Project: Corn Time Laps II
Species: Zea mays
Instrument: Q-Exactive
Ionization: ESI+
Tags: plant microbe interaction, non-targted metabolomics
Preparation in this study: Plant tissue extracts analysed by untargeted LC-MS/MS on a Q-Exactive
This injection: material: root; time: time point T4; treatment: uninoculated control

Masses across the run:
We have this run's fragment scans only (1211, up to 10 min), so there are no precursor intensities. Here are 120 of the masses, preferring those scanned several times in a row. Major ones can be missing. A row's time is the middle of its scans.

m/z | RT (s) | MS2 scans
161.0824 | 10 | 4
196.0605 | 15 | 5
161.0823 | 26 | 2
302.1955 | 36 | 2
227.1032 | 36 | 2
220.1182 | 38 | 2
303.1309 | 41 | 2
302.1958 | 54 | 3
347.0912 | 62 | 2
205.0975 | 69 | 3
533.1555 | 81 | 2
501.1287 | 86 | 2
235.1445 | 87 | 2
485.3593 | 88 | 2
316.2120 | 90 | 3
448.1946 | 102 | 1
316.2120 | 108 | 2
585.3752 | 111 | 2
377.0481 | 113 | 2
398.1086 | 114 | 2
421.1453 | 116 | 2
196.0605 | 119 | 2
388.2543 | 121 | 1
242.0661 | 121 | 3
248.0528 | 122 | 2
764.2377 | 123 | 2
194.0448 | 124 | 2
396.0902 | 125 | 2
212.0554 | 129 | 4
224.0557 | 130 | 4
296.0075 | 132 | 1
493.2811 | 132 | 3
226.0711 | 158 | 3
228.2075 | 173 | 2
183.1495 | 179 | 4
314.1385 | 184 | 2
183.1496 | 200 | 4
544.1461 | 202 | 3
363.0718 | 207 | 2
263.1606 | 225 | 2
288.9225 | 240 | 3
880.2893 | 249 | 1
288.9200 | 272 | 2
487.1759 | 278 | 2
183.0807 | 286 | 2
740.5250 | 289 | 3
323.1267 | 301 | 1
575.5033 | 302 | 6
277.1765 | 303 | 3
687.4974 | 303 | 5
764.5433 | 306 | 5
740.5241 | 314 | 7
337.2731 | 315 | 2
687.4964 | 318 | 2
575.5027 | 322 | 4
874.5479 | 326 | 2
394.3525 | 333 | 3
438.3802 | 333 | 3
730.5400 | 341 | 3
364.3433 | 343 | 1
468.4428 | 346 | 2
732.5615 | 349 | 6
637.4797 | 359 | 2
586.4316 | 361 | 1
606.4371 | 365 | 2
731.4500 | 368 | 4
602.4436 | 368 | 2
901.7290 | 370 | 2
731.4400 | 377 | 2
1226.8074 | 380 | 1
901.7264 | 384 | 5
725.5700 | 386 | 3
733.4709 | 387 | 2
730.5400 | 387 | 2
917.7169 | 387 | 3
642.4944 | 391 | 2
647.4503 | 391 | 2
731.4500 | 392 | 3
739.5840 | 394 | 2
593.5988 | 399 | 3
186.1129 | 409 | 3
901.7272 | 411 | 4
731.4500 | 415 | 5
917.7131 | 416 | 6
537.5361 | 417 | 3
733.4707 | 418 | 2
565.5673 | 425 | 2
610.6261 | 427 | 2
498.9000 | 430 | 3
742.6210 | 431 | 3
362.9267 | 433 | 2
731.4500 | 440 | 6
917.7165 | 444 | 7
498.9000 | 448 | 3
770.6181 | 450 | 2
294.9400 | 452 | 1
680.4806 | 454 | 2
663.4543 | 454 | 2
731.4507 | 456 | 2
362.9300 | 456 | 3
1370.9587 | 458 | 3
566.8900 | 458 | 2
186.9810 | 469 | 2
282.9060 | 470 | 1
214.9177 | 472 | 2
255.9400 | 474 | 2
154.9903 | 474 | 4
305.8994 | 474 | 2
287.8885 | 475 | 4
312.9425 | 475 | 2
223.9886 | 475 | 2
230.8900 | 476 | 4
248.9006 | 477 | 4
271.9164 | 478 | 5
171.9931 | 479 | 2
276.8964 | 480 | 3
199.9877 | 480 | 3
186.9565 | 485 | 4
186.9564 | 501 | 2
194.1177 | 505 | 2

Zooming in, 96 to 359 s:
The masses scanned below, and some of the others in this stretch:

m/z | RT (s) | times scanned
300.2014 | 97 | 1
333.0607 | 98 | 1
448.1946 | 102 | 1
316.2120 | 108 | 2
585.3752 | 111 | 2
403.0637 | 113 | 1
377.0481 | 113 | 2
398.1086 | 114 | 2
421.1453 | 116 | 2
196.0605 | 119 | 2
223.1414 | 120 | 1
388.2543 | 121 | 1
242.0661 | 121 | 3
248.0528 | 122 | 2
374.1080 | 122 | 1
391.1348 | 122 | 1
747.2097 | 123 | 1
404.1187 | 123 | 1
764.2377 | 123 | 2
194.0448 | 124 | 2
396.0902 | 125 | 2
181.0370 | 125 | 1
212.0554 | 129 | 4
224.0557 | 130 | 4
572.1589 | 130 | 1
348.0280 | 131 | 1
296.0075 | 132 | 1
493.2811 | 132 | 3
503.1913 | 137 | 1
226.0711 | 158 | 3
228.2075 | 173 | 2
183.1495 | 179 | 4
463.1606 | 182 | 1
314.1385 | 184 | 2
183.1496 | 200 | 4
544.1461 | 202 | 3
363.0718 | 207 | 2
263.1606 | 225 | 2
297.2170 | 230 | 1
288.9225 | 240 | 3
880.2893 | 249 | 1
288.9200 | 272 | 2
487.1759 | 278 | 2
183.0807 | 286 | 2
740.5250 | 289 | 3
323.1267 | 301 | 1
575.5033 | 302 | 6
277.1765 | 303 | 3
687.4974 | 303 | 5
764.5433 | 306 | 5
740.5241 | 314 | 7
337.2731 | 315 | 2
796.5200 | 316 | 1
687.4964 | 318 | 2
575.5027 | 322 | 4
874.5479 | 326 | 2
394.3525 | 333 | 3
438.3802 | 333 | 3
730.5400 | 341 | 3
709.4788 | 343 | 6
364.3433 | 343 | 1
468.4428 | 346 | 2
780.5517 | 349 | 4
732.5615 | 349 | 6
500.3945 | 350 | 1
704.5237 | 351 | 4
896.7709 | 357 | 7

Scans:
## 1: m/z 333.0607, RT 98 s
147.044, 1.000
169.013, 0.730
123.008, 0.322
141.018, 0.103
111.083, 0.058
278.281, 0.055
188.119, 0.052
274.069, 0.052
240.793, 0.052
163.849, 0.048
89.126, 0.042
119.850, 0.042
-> Ion formula probably C16H13O8+. Confidence 0.83.
Peak formulas, by exact mass: 141.018: C6H5O4+; 147.044: C9H7O2+; 169.013: C7H5O5+

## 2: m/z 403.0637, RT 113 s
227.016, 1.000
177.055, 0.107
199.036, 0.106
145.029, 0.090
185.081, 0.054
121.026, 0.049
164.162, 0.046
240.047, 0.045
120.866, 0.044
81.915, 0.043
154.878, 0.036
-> Likely formula C17H16O10 ([M+Na]+, ion C17H16NaO10+). Confidence 0.96.
Peak formulas, by exact mass: 121.026: C5H6NaO2+; 145.029: C9H5O2+; 177.055: C10H9O3+; 185.081: C9H13O4+; 199.036: C10H8NaO3+; 227.016: C7H8NaO7+

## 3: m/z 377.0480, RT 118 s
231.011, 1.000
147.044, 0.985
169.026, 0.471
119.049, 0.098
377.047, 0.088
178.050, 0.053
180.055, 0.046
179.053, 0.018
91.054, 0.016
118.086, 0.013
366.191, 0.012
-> [M+Na]+ of C15H14O10; best candidate, uncertain: O=C(O)CC(O)(C(=O)O)C(OC(=O)C=Cc1ccc(O)cc1)C(=O)O. Confidence 0.61.
Possible structures for C15H14O10 [M+Na]+ (probability): 61% O=C(O)CC(O)(C(=O)O)C(OC(=O)C=Cc1ccc(O)cc1)C(=O)O; 39% none of these
Peak formulas, by exact mass: 119.049: C8H7O+; 147.044: C9H7O2+; 169.026: C9H6NaO2+; 231.011: C6H8NaO8+; 377.047: C15H14NaO10+ precursor

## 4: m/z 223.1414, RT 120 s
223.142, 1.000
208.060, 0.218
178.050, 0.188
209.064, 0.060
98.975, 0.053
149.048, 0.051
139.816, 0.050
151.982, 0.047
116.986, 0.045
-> Ion formula probably C10H20N2NaO2+. This ion alone may not settle the call.

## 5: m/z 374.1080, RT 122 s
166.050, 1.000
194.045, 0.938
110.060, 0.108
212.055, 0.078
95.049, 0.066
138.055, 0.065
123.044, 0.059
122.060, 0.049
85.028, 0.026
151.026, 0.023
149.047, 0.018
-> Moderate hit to DIMBOA + O-Hex, COc1ccc2c(c1)OC(OC1OC(CO)C(O)C(O)C1O)C(=O)N2O; C15H19NO10 as [M+H]+. The formula is firmer than the structure. Belongs to Organic oxygen compounds > Organooxygen compounds.
Peak formulas, by exact mass: 85.028: C4H5O2+; 95.049: C6H7O+; 110.060: C6H8NO+; 122.060: C7H8NO+; 138.055: C7H8NO2+; 166.050: C8H8NO3+; 194.045: C9H8NO4+; 212.055: C9H10NO5+

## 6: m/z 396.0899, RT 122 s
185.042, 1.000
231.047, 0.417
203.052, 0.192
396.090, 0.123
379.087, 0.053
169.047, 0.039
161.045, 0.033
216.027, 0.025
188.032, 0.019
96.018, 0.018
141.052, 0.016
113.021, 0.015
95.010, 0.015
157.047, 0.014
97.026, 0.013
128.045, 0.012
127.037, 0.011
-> Elutes with scan 5, and the two masses fit one molecule, C15H19NO10, as [M+H]+ there and [M+Na]+ here. Likely DIMBOA + O-Hex, COc1ccc2c(c1)OC(OC1OC(CO)C(O)C(O)C1O)C(=O)N2O or a close isomer (C15H19NO10, [M+Na]+). Confidence 0.86.
Peak formulas, by exact mass: 185.042: C6H10NaO5+; 203.052: C6H12NaO6+; 231.047: C7H12NaO7+; 396.090: C15H19NNaO10+ precursor

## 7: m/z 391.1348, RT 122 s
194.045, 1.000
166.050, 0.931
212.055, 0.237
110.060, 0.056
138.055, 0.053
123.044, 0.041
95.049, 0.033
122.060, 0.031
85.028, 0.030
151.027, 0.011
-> Comes out with scan 6, and the two masses fit one molecule, C15H19NO10, as [M+Na]+ there and [M+NH4]+ here. Likely DIMBOA + O-Hex, COc1ccc2c(c1)OC(OC1OC(CO)C(O)C(O)C1O)C(=O)N2O or a close isomer (C15H19NO10, [M+NH4]+). Confidence 0.90. Likely class: Organooxygen compounds.
Peak formulas, by exact mass: 110.060: C6H8NO+; 123.044: C7H7O2+; 138.055: C7H8NO2+; 166.050: C8H8NO3+; 194.045: C9H8NO4+; 212.055: C9H10NO5+

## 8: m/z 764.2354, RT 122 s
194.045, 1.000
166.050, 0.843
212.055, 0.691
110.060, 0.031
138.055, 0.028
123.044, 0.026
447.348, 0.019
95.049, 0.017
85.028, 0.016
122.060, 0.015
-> Comes out with scan 5, and the two masses fit one molecule, C15H19NO10, as [M+H]+ there and [2M+NH4]+ here. [2M+NH4]+ of C15H19NO10; a weak lead is DIMBOA + O-Hex, COc1ccc2c(c1)OC(OC1OC(CO)C(O)C(O)C1O)C(=O)N2O or something close to it. This ion alone may not settle the call. Confidence 0.52.
Peak formulas, by exact mass: 166.050: C8H8NO3+; 194.045: C9H8NO4+; 212.055: C9H10NO5+

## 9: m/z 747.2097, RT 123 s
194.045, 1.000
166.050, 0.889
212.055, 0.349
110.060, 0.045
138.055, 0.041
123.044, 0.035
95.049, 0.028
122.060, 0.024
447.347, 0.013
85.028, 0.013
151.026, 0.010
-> Elutes with scan 5, and together they fit one molecule, C15H19NO10, as [M+H]+ there and [2M+H]+ here. The ion is then C30H39N2O20+.
Peak formulas, by exact mass: 110.060: C6H8NO+; 138.055: C7H8NO2+; 166.050: C8H8NO3+; 194.045: C9H8NO4+; 212.055: C9H10NO5+

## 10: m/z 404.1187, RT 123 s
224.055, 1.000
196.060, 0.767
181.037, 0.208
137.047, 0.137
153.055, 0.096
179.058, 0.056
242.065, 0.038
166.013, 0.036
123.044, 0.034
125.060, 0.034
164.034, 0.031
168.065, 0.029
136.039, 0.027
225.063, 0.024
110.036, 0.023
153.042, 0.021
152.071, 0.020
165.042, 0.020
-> [M+H]+ of C16H21NO11; a weak lead is COc1ccc2c(c1OC)OC(OC1OC(CO)C(O)C(O)C1O)C(=O)N2O or something close to it. Confidence 0.58. Likely class: Organooxygen compounds.
Peak formulas, by exact mass: 137.047: C7H7NO2+•; 153.055: C8H9O3+; 181.037: C8H7NO4+•; 196.060: C9H10NO4+; 224.055: C10H10NO5+

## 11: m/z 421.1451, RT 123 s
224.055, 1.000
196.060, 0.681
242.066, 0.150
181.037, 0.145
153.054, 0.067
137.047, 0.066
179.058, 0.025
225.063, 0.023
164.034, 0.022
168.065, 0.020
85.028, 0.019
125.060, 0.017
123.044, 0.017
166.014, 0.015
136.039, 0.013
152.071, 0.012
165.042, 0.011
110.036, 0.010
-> Likely COc1ccc2c(c1OC)OC(OC1OC(CO)C(O)C(O)C1O)C(=O)N2O or a close isomer (C16H21NO11, [M+NH4]+). Confidence 0.72. Likely class: Organooxygen compounds.
Peak formulas, by exact mass: 153.054: C8H9O3+; 181.037: C8H7NO4+•; 196.060: C9H10NO4+; 224.055: C10H10NO5+; 242.066: C10H12NO6+

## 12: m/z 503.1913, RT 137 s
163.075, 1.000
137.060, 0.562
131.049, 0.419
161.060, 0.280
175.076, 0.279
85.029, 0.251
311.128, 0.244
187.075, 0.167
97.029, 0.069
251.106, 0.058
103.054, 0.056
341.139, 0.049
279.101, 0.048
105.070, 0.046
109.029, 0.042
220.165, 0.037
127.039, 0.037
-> Ion formula C26H31O10+; adduct and structure open. Confidence 0.99.
Peak formulas, by exact mass: 85.029: C4H5O2+; 97.029: C5H5O2+; 103.054: C8H7+; 105.070: C8H9+; 109.029: C6H5O2+; 131.049: C9H7O+; 137.060: C8H9O2+; 161.060: C10H9O2+; 163.075: C10H11O2+; 175.076: C11H11O2+; 187.075: C12H11O2+; 251.106: C17H15O2+; 279.101: C18H15O3+; 311.128: C19H19O4+; 341.139: C20H21O5+

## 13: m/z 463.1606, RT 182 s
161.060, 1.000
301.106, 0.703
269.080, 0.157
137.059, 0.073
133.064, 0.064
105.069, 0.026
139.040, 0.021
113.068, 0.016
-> Ion formula probably C23H27O10+. Confidence 0.87.
Peak formulas, by exact mass: 133.064: C9H9O+; 137.059: C8H9O2+; 161.060: C10H9O2+; 269.080: C16H13O4+; 301.106: C17H17O5+

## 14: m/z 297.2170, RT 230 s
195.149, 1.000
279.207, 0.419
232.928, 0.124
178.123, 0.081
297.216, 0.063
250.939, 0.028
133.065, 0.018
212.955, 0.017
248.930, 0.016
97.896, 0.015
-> Likely formula C16H28N2O3 ([M+H]+, ion C16H29N2O3+). Confidence 0.76.
Peak formulas, by exact mass: 178.123: C11H16NO+; 195.149: C11H19N2O+; 279.207: C16H27N2O2+; 297.216: C16H29N2O3+ precursor

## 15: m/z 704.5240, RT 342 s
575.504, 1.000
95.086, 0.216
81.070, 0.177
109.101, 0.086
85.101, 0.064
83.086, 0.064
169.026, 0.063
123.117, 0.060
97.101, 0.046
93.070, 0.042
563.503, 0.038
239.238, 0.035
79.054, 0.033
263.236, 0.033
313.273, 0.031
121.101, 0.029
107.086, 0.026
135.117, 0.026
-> Ion formula C38H75NO8P+; adduct and structure open. Confidence 1.00. Likely class: Glycerophospholipids.
Peak formulas, by exact mass: 81.070: C6H9+; 83.086: C6H11+; 85.101: C6H13+; 93.070: C7H9+; 95.086: C7H11+; 97.101: C7H13+; 109.101: C8H13+; 123.117: C9H15+; 169.026: C4H10O5P+; 575.504: C37H67O4+

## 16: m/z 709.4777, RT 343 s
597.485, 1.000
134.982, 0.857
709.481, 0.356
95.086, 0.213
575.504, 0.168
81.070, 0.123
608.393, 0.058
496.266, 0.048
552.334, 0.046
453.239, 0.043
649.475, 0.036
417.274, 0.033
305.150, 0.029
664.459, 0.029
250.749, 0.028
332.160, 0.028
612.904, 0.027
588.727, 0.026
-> Likely formula C38H71O8P ([M+Na]+, ion C38H71NaO8P+). Confidence 0.97. Likely class: Glycerophospholipids.
Peak formulas, by exact mass: 81.070: C6H9+; 95.086: C7H11+; 134.982: CH5NaO4P+; 453.239: C22H39NaO6P+; 709.481: C38H71NaO8P+ precursor

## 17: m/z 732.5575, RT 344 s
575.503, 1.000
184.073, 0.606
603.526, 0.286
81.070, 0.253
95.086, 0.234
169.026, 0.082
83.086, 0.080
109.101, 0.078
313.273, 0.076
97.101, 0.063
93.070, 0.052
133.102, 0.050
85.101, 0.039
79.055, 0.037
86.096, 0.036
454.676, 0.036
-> Level 3: PC 32:1 | C40H78NO8P | [M+H]+.
Peak formulas, by exact mass: 81.070: C6H9+; 83.086: C6H11+; 93.070: C7H9+; 95.086: C7H11+; 97.101: C7H13+; 109.101: C8H13+; 133.102: C10H13+; 169.026: C4H10O5P+; 184.073: C5H15NO4P+; 313.273: C19H37O3+; 575.503: C37H67O4+

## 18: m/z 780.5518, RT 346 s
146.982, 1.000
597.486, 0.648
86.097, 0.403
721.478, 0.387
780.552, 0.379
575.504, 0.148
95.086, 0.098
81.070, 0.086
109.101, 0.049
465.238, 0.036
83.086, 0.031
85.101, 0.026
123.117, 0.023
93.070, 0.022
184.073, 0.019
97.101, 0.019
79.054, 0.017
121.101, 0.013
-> Likely formula C42H80NO8P ([M+Na]+, ion C42H80NNaO8P+). Confidence 0.99. Likely class: Glycerophospholipids.
Peak formulas, by exact mass: 81.070: C6H9+; 86.097: C5H12N+; 95.086: C7H11+; 109.101: C8H13+; 146.982: C2H5NaO4P+; 721.478: C39H71NaO8P+; 780.552: C42H80NNaO8P+ precursor

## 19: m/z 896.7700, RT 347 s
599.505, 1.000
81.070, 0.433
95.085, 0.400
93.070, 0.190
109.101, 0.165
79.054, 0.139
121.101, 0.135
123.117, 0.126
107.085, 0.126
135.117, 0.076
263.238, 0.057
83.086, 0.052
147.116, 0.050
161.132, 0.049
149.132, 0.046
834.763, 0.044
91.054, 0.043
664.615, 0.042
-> triacylglycerol; TG 54:6; C57H98O6; [M+NH4]+. Sum composition; the individual chains are not resolved.
Peak formulas, by exact mass: 79.054: C6H7+; 81.070: C6H9+; 83.086: C6H11+; 91.054: C7H7+; 93.070: C7H9+; 95.085: C7H11+; 107.085: C8H11+; 109.101: C8H13+; 121.101: C9H13+; 123.117: C9H15+; 135.117: C10H15+; 147.116: C11H15+; 149.132: C11H17+; 161.132: C12H17+; 263.238: C18H31O+; 599.505: C39H67O4+

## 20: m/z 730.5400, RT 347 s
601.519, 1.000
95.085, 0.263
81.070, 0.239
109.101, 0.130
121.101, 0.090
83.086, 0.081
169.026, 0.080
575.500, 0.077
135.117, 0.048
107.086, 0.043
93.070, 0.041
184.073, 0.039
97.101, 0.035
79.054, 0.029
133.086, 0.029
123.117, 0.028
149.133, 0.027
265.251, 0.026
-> Ion formula C40H77NO8P+; adduct and structure open. Confidence 0.92. Likely class: Glycerophospholipids.
Peak formulas, by exact mass: 81.070: C6H9+; 83.086: C6H11+; 93.070: C7H9+; 95.085: C7H11+; 107.086: C8H11+; 109.101: C8H13+; 121.101: C9H13+; 135.117: C10H15+; 169.026: C4H10O5P+; 601.519: C39H69O4+

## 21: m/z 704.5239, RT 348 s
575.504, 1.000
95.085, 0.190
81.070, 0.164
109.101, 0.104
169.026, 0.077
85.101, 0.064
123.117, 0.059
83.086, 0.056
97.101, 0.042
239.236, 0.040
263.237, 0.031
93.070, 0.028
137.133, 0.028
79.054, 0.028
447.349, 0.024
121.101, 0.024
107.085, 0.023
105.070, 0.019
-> Ion formula C38H75NO8P+; adduct and structure open. Confidence 1.00. Likely class: Glycerophospholipids.
Peak formulas, by exact mass: 81.070: C6H9+; 83.086: C6H11+; 85.101: C6H13+; 95.085: C7H11+; 97.101: C7H13+; 109.101: C8H13+; 123.117: C9H15+; 169.026: C4H10O5P+; 239.236: C16H31O+; 575.504: C37H67O4+

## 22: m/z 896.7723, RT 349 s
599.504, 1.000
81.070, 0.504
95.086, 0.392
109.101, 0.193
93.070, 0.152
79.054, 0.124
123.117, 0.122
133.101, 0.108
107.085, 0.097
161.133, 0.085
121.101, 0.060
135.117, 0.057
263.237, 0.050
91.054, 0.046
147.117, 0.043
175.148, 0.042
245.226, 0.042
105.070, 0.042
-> Level 3: TG 54:6 | C57H98O6 | [M+NH4]+.
Peak formulas, by exact mass: 79.054: C6H7+; 81.070: C6H9+; 91.054: C7H7+; 93.070: C7H9+; 95.086: C7H11+; 105.070: C8H9+; 107.085: C8H11+; 109.101: C8H13+; 121.101: C9H13+; 123.117: C9H15+; 133.101: C10H13+; 135.117: C10H15+; 147.117: C11H15+; 161.133: C12H17+; 175.148: C13H19+; 245.226: C18H29+; 263.237: C18H31O+; 599.504: C39H67O4+

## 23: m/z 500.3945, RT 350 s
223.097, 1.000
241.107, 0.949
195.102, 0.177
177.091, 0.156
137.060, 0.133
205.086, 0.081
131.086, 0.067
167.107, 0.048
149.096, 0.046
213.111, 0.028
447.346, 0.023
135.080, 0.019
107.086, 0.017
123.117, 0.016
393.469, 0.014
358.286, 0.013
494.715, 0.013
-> Level 4: C28H54NO6+.
Peak formulas, by exact mass: 131.086: C10H11+; 137.060: C8H9O2+; 149.096: C10H13O+; 167.107: C10H15O2+; 177.091: C11H13O2+; 195.102: C11H15O3+; 205.086: C12H13O3+; 223.097: C12H15O4+; 241.107: C12H17O5+

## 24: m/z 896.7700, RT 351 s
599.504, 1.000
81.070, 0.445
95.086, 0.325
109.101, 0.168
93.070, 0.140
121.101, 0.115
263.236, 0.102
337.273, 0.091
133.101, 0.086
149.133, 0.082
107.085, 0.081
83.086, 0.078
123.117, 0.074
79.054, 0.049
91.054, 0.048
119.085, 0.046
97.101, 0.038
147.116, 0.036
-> Lipid: TG 54:6 (C57H98O6, [M+NH4]+).
Peak formulas, by exact mass: 79.054: C6H7+; 81.070: C6H9+; 83.086: C6H11+; 91.054: C7H7+; 93.070: C7H9+; 95.086: C7H11+; 107.085: C8H11+; 109.101: C8H13+; 119.085: C9H11+; 121.101: C9H13+; 123.117: C9H15+; 133.101: C10H13+; 149.133: C11H17+; 263.236: C18H31O+; 337.273: C21H37O3+; 599.504: C39H67O4+

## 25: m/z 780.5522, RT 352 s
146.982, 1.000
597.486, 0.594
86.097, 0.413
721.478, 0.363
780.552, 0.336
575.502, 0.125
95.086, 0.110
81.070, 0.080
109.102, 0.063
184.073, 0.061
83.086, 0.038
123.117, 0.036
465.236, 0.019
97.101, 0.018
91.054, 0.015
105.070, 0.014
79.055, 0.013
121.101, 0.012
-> Likely formula C42H80NO8P ([M+Na]+, ion C42H80NNaO8P+). Confidence 0.99. Likely class: Glycerophospholipids.
Peak formulas, by exact mass: 81.070: C6H9+; 86.097: C5H12N+; 95.086: C7H11+; 109.102: C8H13+; 146.982: C2H5NaO4P+; 721.478: C39H71NaO8P+; 780.552: C42H80NNaO8P+ precursor

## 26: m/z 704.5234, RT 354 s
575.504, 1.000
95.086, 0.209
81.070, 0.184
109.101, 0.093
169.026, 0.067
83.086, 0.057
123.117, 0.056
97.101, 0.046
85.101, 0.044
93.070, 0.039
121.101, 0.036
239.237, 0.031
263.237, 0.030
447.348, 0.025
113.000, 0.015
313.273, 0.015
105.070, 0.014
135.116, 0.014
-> Ion formula C38H75NO8P+; adduct and structure open. Confidence 1.00. Likely class: Glycerophospholipids.
Peak formulas, by exact mass: 81.070: C6H9+; 83.086: C6H11+; 85.101: C6H13+; 95.086: C7H11+; 97.101: C7H13+; 109.101: C8H13+; 123.117: C9H15+; 169.026: C4H10O5P+; 575.504: C37H67O4+

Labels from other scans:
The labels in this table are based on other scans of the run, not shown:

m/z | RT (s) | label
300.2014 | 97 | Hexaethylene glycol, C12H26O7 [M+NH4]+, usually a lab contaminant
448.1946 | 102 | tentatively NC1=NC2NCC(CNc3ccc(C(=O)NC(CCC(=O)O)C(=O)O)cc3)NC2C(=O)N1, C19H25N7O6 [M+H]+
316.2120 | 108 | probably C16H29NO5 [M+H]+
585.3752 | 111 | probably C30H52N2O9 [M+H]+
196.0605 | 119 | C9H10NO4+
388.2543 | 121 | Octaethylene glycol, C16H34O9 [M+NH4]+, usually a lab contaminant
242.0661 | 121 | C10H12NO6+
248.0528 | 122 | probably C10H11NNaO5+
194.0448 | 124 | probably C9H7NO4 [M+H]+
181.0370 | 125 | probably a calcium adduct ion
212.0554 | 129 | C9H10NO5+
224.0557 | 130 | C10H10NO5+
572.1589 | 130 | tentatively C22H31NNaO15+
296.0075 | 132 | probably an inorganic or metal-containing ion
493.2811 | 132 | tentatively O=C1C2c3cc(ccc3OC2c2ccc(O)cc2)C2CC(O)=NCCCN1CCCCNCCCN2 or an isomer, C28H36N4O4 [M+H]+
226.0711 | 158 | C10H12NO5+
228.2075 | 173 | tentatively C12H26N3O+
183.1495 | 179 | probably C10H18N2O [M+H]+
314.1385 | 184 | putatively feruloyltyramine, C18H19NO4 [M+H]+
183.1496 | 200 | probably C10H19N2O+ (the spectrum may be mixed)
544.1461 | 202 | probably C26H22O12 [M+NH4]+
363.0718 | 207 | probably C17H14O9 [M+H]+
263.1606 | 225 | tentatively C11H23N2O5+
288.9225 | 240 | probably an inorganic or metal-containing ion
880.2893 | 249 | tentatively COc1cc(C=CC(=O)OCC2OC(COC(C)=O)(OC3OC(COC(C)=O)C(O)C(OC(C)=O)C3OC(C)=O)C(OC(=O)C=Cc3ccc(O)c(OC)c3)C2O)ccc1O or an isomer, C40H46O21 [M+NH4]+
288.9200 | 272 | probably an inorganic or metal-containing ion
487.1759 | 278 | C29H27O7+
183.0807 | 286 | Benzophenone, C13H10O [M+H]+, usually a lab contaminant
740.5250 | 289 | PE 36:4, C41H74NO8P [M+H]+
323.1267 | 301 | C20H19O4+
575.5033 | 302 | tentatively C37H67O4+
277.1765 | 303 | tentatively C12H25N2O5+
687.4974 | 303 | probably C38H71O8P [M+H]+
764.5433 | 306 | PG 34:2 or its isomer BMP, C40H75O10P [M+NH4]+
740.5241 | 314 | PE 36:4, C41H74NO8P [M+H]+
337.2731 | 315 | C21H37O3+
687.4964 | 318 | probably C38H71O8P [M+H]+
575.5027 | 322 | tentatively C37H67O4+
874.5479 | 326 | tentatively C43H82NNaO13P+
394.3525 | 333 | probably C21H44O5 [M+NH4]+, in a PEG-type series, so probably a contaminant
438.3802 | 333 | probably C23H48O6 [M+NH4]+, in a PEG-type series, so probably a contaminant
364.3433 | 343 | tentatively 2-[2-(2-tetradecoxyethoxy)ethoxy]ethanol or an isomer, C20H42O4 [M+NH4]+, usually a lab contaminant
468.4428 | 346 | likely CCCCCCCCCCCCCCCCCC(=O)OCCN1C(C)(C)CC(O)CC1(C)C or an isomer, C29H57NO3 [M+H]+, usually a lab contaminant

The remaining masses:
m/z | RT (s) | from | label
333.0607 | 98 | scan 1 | tentatively C16H13O8+
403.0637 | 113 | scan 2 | probably C17H16O10 [M+Na]+
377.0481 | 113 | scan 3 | tentatively O=C(O)CC(O)(C(=O)O)C(OC(=O)C=Cc1ccc(O)cc1)C(=O)O, C15H14O10 [M+Na]+
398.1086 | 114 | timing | probably [M+NH4]+ of the molecule that gives 403.0637 (C17H16O10)
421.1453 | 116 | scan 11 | likely COc1ccc2c(c1OC)OC(OC1OC(CO)C(O)C(O)C1O)C(=O)N2O or an isomer, C16H21NO11 [M+NH4]+
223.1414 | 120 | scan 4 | tentatively C10H20N2NaO2+
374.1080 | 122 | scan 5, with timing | probably [M+H]+ of the molecule that gives 391.1348 (likely DIMBOA + O-Hex or an isomer)
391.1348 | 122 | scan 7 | likely DIMBOA + O-Hex or an isomer, C15H19NO10 [M+NH4]+
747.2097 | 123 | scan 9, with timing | probably [2M+H]+ of the molecule that gives 391.1348 (likely DIMBOA + O-Hex or an isomer)
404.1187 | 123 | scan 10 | tentatively COc1ccc2c(c1OC)OC(OC1OC(CO)C(O)C(O)C1O)C(=O)N2O or an isomer, C16H21NO11 [M+H]+
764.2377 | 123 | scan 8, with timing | probably [2M+NH4]+ of the molecule that gives 391.1348 (likely DIMBOA + O-Hex or an isomer)
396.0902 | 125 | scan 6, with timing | probably [M+Na]+ of the molecule that gives 391.1348 (likely DIMBOA + O-Hex or an isomer)
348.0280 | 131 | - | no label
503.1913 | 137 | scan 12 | C26H31O10+
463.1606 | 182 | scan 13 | tentatively C23H27O10+
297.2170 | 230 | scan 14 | probably C16H28N2O3 [M+H]+
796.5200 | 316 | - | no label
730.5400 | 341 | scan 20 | C40H77NO8P+
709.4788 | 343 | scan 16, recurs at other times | probably C38H71O8P [M+Na]+ (perhaps background, or a peak's tail)
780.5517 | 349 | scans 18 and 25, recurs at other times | probably C42H80NO8P [M+Na]+ (perhaps background, or a peak's tail)
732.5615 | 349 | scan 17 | PC 32:1, C40H78NO8P [M+H]+
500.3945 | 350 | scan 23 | C28H54NO6+
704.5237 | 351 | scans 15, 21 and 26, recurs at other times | C38H75NO8P+ (perhaps background, or a peak's tail)
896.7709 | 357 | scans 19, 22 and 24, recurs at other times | TG 54:6, C57H98O6 [M+NH4]+ (perhaps background, or a peak's tail)

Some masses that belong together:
- At 113 s, 2 masses probably come from one molecule, C17H16O10: 403.0637 [M+Na]+ and 398.1086 [M+NH4]+.
- At 122 s, 5 masses probably come from one molecule, likely DIMBOA + O-Hex or an isomer (C15H19NO10): 391.1348 [M+NH4]+, 374.1080 [M+H]+, 396.0902 [M+Na]+, 747.2097 [2M+H]+ and 764.2377 [2M+NH4]+.